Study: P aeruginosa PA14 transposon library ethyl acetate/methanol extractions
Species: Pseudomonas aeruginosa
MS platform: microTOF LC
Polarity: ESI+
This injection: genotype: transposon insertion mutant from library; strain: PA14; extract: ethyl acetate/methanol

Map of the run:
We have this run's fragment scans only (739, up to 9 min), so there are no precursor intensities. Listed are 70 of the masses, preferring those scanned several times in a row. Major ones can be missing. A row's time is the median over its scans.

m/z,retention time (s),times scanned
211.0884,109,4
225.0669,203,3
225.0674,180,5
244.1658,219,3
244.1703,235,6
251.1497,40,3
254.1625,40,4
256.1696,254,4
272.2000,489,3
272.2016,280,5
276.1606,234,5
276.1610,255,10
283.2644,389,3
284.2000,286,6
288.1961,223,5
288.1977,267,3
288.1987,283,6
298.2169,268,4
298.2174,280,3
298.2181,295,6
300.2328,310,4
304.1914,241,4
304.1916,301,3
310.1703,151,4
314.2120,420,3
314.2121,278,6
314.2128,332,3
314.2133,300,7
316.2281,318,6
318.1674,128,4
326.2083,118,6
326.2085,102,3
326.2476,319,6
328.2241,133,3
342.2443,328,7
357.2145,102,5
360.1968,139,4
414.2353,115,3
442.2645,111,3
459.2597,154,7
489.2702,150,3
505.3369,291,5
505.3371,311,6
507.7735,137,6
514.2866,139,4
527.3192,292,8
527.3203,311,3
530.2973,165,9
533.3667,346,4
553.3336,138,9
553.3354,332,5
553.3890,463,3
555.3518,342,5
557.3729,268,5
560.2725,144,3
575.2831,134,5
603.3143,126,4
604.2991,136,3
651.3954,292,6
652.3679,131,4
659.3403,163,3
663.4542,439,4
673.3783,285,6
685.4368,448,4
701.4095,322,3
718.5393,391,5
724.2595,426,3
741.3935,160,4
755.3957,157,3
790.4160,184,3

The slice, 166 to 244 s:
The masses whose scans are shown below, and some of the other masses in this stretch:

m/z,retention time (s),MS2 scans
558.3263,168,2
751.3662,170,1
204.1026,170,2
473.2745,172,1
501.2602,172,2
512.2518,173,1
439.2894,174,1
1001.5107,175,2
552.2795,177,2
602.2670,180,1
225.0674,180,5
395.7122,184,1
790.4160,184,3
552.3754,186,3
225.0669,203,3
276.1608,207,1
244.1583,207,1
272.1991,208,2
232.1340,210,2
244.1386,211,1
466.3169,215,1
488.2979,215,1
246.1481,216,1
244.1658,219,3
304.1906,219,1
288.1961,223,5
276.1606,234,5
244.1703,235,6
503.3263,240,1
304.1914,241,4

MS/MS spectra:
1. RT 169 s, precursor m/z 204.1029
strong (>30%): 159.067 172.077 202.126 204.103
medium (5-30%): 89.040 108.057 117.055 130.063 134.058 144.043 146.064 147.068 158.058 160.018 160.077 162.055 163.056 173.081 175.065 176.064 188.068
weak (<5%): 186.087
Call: Probably not a sample metabolite as such: calcium adduct ion, CaC9H19NNa+.

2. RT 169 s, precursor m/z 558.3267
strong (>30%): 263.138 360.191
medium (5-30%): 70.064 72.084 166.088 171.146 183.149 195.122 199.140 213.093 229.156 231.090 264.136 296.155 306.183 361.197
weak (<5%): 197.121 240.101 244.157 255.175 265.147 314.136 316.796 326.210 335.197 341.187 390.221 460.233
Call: [M+H]+ of C29H43N5O6; probably CC(C)C(N)C(=O)NC(C(=O)N1CCCC1C(=O)N1CCCC1C(=O)NC(Cc1ccccc1)C(=O)O)C(C)C or a near isomer. Likely class: Polypeptides. This scan alone may not settle the call.
Annotated peaks:
  460.233 C26H30N5O3+
  341.187 C20H25N2O3+
  296.155 C9H22N5O6+
  265.147 C16H17N4+
  263.138 C14H19N2O3+
  255.175 C18H23O+
  213.093 C14H13O2+
  183.149 C10H19N2O+
  166.088 C9H12NO2+
  70.064 C4H8N+

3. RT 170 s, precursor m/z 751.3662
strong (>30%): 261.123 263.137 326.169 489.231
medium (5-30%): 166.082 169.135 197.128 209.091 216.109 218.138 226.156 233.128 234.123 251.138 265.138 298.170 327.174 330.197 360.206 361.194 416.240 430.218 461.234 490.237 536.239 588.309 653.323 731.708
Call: [M+H]+ of C38H50N6O10; a weak lead is CC(C)C(NC(=O)C1CCCN1C(=O)C(N)Cc1ccc(O)cc1)C(=O)NC(CCC(=O)O)C(=O)N1CCCC1C(=O)NC(Cc1ccccc1)C(=O)O or something close to it. This scan alone may not settle the call.
Annotated peaks:
  298.170 C9H24N5O6+
  261.123 C14H17N2O3+
  251.138 C13H19N2O3+
  234.123 C12H16N3O2+
  233.128 C13H17N2O2+
  226.156 C11H20N3O2+
  216.109 C7H14N5O3+
  209.091 C10H13N2O3+
  197.128 C10H17N2O2+
  169.135 C9H17N2O+
  166.082 C4H12N3O4+

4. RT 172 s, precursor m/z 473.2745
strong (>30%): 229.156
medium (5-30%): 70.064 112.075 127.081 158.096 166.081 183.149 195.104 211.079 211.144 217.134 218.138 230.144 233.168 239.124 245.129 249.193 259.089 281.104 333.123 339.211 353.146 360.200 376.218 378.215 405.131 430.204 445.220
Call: Likely formula C25H36N4O5 ([M+H]+, ion C25H37N4O5+). This scan alone may not settle the call.
Annotated peaks:
  360.200 C24H26NO2+
  333.123 C15H17N4O5+ loss of C10H20
  259.089 C17H11N2O+
  249.193 C10H25N4O3+
  245.129 C14H17N2O2+
  229.156 C11H21N2O3+
  218.138 C10H20NO4+
  217.134 C13H17N2O+
  211.144 C11H19N2O2+
  183.149 C10H19N2O+
  166.081 C4H12N3O4+
  158.096 C11H12N+
  112.075 C6H10NO+
  70.064 C4H8N+
Candidates for C25H36N4O5 [M+H]+, with the chance of each:
  CCC(C)C(NC(=O)C1CCCN1C(=O)C(Cc1ccccc1)NC(=O)C1CCCN1)C(=O)O (in silico) 15%
  CC(C)CC(NC(=O)C1CCCN1C(=O)C(Cc1ccccc1)NC(=O)C1CCCN1)C(=O)O (in silico) 3%
  not listed 82%

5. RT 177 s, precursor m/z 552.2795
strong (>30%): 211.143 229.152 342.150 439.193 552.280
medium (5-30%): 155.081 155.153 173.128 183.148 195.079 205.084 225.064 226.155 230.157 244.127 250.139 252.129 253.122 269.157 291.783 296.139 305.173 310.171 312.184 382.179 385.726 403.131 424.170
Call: [M+Na]+ of C27H39N5O6; a weak lead is CCC(C)C(NC(=O)C1CCCN1C(=O)CNC(=O)C1CCCN1C(=O)C(N)Cc1ccccc1)C(=O)O or something close to it. This ion alone may not settle the call.
Annotated peaks:
  552.280 C27H39N5NaO6+ (precursor)
  424.170 C22H27NNaO6+ loss of C5H12N4
  269.157 C10H22N4NaO3+
  173.128 C8H17N2O2+
  155.153 C9H19N2+

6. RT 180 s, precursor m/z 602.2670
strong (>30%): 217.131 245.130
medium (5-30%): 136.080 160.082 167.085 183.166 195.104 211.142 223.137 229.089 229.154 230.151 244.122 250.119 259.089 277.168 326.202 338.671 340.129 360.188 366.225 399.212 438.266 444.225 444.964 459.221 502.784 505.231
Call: Likely formula C29H39N5O7S ([M+H]+, ion C29H40N5O7S+). This scan alone may not settle the call.
Annotated peaks:
  230.151 C10H20N3O3+
  229.154 C11H21N2O3+
  229.089 C11H17O3S+
  223.137 C10H23O3S+
  136.080 C5H14NOS+
Candidates for C29H39N5O7S [M+H]+, with the chance of each:
  CSCCC(NC(=O)C1CCC(=O)N1)C(=O)N1CCCC1C(=O)NC(Cc1ccccc1)C(=O)N1CCCC1C(=O)O (in silico) 18%
  not listed 82%

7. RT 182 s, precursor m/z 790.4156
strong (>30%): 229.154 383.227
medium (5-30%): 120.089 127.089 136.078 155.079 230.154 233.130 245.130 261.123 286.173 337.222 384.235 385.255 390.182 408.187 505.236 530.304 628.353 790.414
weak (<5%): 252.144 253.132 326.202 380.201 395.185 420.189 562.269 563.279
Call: [M+H]+ of C41H55N7O9; a weak lead is CCC(C)C(NC(=O)C1CCCN1C(=O)CNC(=O)C1CCCN1C(=O)C(Cc1ccccc1)NC(=O)C1CCCN1C(=O)C(N)Cc1ccc(O)cc1)C(=O)O or something close to it.
Annotated peaks:
  790.414 C41H56N7O9+ (precursor)
  261.123 C14H17N2O3+
  230.154 C15H20NO+
  229.154 C11H21N2O3+

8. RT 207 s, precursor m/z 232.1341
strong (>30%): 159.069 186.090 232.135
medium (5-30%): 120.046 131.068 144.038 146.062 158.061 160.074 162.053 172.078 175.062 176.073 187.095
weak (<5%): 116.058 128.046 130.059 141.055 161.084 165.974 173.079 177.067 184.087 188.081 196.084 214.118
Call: [M+H]+ of C14H17NO2; best candidate, uncertain: 1-hydroxy-2-pentylquinolin-4-one, CCCCCc1cc(=O)c2ccccc2n1O. Likely class: Quinolines and derivatives.
Annotated peaks:
  232.135 C14H18NO2+ (precursor)
  186.090 C12H12NO+ loss of C2H6O
  172.078 C11H10NO+ loss of C3H8O
  162.053 C9H8NO2+ loss of C5H10
  158.061 C10H8NO+ loss of C4H10O
Candidates for C14H17NO2 [M+H]+, with the chance of each:
  1-hydroxy-2-pentylquinolin-4-one, CCCCCc1cc(=O)c2ccccc2n1O 56%
  not listed 44%

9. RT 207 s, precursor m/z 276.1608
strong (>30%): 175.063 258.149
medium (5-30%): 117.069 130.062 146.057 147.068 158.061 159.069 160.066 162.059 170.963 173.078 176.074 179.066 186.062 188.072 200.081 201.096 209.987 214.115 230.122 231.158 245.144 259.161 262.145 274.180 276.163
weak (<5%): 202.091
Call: Likely formula C16H21NO3 ([M+H]+, ion C16H22NO3+).
Annotated peaks:
  262.145 C15H20NO3+ loss of CH2
  258.149 C16H20NO2+ loss of H2O
  188.072 C11H10NO2+ loss of C5H12O
  158.061 C10H8NO+ loss of C6H14O2
  117.069 C9H9+ loss of C7H13NO3

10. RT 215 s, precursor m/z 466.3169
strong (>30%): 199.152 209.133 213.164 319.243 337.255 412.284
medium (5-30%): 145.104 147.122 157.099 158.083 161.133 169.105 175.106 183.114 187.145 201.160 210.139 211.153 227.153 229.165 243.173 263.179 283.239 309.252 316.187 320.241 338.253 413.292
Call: [M+H]+ of C26H43NO6; best candidate, uncertain: glycocholic acid, CC(CCC(=O)NCC(=O)O)C1CCC2C3C(O)CC4CC(O)CCC4(C)C3CC(O)C12C. Likely class: Steroids and steroid derivatives.
Annotated peaks:
  412.284 C26H38NO3+ loss of 3 H2O
  338.253 C16H36NO6+ loss of C10H8
  319.243 C24H31+
  283.239 C21H31+ loss of C5H13NO6
  243.173 C17H23O+
  213.164 C16H21+
  209.133 C16H17+
  161.133 C12H17+
  158.083 C7H12NO3+
Candidates for C26H43NO6 [M+H]+, with the chance of each:
  glycocholic acid, CC(CCC(=O)NCC(=O)O)C1CCC2C3C(O)CC4CC(O)CCC4(C)C3CC(O)C12C 54%
  CC(CCC(=O)NCC(=O)O)C1CCC2C3(O)CCC4CC(O)CCC4(C)C3CC(O)C12C 6%
  not listed 40%

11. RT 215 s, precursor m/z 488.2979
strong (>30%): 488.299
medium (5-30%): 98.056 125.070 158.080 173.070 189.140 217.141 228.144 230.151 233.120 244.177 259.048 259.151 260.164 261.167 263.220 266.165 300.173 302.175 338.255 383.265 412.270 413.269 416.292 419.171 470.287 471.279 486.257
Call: Comes out with scan 10, and the two masses fit one molecule, C26H43NO6, as [M+H]+ there and [M+Na]+ here. That would make the ion C26H43NNaO6+.
Annotated peaks:
  488.299 C26H43NNaO6+ (precursor)
  470.287 C26H41NNaO5+ loss of H2O
  338.255 C16H36NO6+ loss of C10H7Na
  263.220 C14H31O4+
  261.167 C13H25O5+
  217.141 C11H21O4+
  98.056 C3H9NNaO+

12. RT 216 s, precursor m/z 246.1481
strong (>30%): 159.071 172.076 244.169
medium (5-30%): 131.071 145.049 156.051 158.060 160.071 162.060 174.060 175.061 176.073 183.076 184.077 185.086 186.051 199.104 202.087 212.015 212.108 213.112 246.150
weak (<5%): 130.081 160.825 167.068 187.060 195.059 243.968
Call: Likely formula C15H19NO2 ([M+H]+, ion C15H20NO2+). Some main peaks are unassigned, so the spectrum may be mixed.

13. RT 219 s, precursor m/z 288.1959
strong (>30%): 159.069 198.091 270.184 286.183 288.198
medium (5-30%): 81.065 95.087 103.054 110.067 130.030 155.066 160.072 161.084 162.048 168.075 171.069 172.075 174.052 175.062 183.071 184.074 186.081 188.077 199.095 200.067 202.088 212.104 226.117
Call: Composition C18H26NO2+; not identified further.

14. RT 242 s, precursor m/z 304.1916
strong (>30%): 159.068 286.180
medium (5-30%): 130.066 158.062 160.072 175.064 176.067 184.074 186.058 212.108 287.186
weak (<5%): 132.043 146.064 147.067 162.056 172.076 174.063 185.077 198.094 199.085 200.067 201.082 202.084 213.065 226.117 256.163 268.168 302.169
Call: Tentative composition C18H26NO3+.
Annotated peaks:
  286.180 C18H24NO2+ loss of H2O
  172.076 C11H10NO+ loss of C7H16O2
  132.043 C8H6NO+ loss of C10H20O2
  130.066 C9H8N+ loss of C9H18O3

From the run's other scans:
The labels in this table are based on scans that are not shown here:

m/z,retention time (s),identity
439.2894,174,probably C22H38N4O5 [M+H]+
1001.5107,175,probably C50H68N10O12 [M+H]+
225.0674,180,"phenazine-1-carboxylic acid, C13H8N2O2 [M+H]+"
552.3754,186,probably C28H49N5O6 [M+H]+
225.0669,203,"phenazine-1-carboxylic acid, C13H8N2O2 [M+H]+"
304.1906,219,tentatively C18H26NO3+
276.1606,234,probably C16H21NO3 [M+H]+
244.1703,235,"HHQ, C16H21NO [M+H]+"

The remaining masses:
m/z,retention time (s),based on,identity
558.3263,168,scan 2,"likely CC(C)C(N)C(=O)NC(C(=O)N1CCCC1C(=O)N1CCCC1C(=O)NC(Cc1ccccc1)C(=O)O)C(C)C or an isomer, C29H43N5O6 [M+H]+"
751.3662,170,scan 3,"tentatively CC(C)C(NC(=O)C1CCCN1C(=O)C(N)Cc1ccc(O)cc1)C(=O)NC(CCC(=O)O)C(=O)N1CCCC1C(=O)NC(Cc1ccccc1)C(=O)O or an isomer, C38H50N6O10 [M+H]+"
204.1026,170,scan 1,probably a calcium adduct ion
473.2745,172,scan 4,probably C25H36N4O5 [M+H]+
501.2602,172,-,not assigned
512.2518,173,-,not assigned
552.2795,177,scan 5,"tentatively CCC(C)C(NC(=O)C1CCCN1C(=O)CNC(=O)C1CCCN1C(=O)C(N)Cc1ccccc1)C(=O)O or an isomer, C27H39N5O6 [M+Na]+"
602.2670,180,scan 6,probably C29H39N5O7S [M+H]+
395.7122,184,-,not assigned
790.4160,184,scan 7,"tentatively CCC(C)C(NC(=O)C1CCCN1C(=O)CNC(=O)C1CCCN1C(=O)C(Cc1ccccc1)NC(=O)C1CCCN1C(=O)C(N)Cc1ccc(O)cc1)C(=O)O or an isomer, C41H55N7O9 [M+H]+"
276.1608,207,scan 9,probably C16H21NO3 [M+H]+
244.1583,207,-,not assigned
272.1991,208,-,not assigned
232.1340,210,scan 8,"tentatively 1-hydroxy-2-pentylquinolin-4-one, C14H17NO2 [M+H]+"
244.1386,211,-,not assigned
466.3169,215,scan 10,"tentatively glycocholic acid, C26H43NO6 [M+H]+"
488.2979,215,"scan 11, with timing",probably [M+Na]+ of the molecule that gives 466.3169 (tentatively glycocholic acid)
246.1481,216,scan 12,probably C15H19NO2 [M+H]+ (the spectrum may be mixed)
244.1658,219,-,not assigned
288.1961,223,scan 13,probably C18H26NO2+
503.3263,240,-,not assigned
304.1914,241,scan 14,tentatively C18H26NO3+

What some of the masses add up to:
- At 215 s, 2 masses probably come from one molecule, tentatively glycocholic acid (C26H43NO6): 466.3169 [M+H]+ and 488.2979 [M+Na]+.